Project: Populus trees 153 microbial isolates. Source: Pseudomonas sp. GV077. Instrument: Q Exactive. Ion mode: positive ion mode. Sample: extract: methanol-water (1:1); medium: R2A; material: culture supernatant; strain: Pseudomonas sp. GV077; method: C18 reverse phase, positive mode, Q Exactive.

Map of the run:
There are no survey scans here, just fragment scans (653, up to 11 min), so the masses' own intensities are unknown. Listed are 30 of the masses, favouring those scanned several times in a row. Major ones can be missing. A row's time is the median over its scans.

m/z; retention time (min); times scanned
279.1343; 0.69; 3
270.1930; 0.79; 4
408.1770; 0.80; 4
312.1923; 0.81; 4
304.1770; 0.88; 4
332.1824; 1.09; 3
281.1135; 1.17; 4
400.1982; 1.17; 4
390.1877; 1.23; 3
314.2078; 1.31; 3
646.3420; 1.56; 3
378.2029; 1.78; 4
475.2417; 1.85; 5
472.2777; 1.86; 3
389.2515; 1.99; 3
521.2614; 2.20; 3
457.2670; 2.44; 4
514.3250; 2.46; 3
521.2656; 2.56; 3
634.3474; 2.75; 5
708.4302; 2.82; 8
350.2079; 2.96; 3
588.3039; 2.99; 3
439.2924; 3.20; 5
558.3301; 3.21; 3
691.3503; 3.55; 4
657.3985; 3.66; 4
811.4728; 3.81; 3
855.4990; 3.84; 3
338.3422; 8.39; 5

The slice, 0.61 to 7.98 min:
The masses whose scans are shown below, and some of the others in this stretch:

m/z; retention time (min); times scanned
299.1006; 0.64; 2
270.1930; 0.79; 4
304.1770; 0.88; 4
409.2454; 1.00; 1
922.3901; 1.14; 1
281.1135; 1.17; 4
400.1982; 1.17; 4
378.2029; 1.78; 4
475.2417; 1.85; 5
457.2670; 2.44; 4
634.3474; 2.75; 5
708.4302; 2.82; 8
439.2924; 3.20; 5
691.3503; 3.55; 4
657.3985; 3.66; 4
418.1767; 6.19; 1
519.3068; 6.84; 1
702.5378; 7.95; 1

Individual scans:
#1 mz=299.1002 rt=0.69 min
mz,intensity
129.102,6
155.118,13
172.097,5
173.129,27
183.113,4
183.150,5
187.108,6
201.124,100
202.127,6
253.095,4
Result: Likely formula C11H20N2O5 ([M+K]+, ion C11H20KN2O5+). Estimated probability 0.91. Likely class: Carboxylic acids and derivatives. Another ion of the same compound would help confirm this.

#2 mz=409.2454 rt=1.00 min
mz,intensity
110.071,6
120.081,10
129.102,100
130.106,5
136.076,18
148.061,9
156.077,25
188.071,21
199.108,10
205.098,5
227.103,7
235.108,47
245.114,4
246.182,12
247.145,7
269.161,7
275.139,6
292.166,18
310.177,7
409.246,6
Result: Assigned ions: 292.166 C15H22N3O3+, 235.108 C12H15N2O3+, 188.071 C11H10NO2+, 156.077 C6H10N3O2+. Likely formula C20H32N4O5 ([M+H]+, ion C20H33N4O5+). Estimated probability 0.95.
Possible structures for C20H32N4O5 [M+H]+ (probability):
  Tyr-Lys-Val, CC(C)C(NC(=O)C(CCCCN)NC(=O)C(N)Cc1ccc(O)cc1)C(=O)O: 53%
  something else: 47%

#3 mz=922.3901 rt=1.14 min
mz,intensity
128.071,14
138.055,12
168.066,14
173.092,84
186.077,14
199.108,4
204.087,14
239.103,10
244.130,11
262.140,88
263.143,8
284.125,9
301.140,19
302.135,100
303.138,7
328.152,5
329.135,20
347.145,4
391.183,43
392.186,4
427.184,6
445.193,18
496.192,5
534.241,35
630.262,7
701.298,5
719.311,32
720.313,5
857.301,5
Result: Fragments: 302.135 C12H20N3O6+, 262.140 C10H20N3O5+. Formula C37H59N7O20, ion [M+H]+. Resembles (NAG)(anNAM)-AemA (CC(=O)NC1C(OC2C3COC(O3)C(NC(C)=O)C2OC(C)C(=O)NC(C)C(=O)NC(CCC(=O)NC(CCCC(N)C(=O)O)C(=O)NC(C)C(=O)O)C(=O)O)OC(CO)C(O)C1O) but not peak for peak; possibly an isomer. Compound class: Organic acids and derivatives / Carboxylic acids and derivatives.

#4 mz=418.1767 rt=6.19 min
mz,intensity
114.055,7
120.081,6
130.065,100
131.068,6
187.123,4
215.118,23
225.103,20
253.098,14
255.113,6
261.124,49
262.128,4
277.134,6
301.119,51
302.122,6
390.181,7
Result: Assigned product ions: 301.119 C16H17N2O4+, 130.065 C9H8N+. Likely formula C24H23N3O4 ([M+H]+, ion C24H24N3O4+). Estimated probability 0.99.

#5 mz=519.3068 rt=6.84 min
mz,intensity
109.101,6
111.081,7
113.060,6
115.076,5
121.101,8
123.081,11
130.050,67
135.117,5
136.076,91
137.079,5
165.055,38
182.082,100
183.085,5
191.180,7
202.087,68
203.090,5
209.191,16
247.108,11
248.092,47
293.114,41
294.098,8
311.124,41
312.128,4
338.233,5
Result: Likely formula C28H42N2O7 ([M+H]+, ion C28H43N2O7+). Estimated probability 0.99. Likely class: Carboxylic acids and derivatives.

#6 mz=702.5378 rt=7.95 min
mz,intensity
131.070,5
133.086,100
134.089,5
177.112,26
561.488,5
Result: Fragment formulas: 177.112 C8H17O4+, 133.086 C6H13O3+, 131.070 C6H11O3+. Likely formula C35H72O12 ([M+NH4]+, ion C35H76NO12+). Estimated probability 0.95. Likely class: Organooxygen compounds.
Possible structures for C35H72O12 [M+NH4]+ (probability):
  CCCCCCCCCCCCCOCCOCCOCCOCCOCCOCCOCCOCCOCCOCCOCCO: 26%
  CC(C)CCCCCCCCCCOCCOCCOCCOCCOCCOCCOCCOCCOCCOCCOCCO: 11%
  something else: 63%

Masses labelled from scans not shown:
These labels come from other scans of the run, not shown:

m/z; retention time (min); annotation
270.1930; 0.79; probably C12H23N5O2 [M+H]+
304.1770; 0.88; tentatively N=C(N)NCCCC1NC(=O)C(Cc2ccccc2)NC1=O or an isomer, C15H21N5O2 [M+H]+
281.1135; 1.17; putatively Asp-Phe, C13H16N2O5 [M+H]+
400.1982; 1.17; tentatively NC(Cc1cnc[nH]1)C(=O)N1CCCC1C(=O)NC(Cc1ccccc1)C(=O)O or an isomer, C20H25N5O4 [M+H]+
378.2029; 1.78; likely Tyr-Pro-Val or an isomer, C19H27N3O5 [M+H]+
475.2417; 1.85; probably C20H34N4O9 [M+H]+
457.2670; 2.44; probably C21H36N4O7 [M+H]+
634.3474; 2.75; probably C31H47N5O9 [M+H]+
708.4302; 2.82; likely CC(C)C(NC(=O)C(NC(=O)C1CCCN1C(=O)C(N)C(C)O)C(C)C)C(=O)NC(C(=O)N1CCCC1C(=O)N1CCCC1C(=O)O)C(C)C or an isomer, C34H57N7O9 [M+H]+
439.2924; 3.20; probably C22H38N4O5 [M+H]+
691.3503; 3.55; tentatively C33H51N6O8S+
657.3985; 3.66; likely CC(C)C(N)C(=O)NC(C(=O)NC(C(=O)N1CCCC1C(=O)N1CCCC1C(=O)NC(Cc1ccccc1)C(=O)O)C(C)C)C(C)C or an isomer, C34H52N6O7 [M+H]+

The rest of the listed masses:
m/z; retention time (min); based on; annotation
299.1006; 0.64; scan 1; probably C11H20N2O5 [M+K]+
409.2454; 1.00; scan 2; probably C20H32N4O5 [M+H]+
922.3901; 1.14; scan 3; tentatively (NAG)(anNAM)-AemA or an isomer, C37H59N7O20 [M+H]+
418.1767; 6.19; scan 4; probably C24H23N3O4 [M+H]+
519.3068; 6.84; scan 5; probably C28H42N2O7 [M+H]+
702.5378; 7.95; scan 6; probably C35H72O12 [M+NH4]+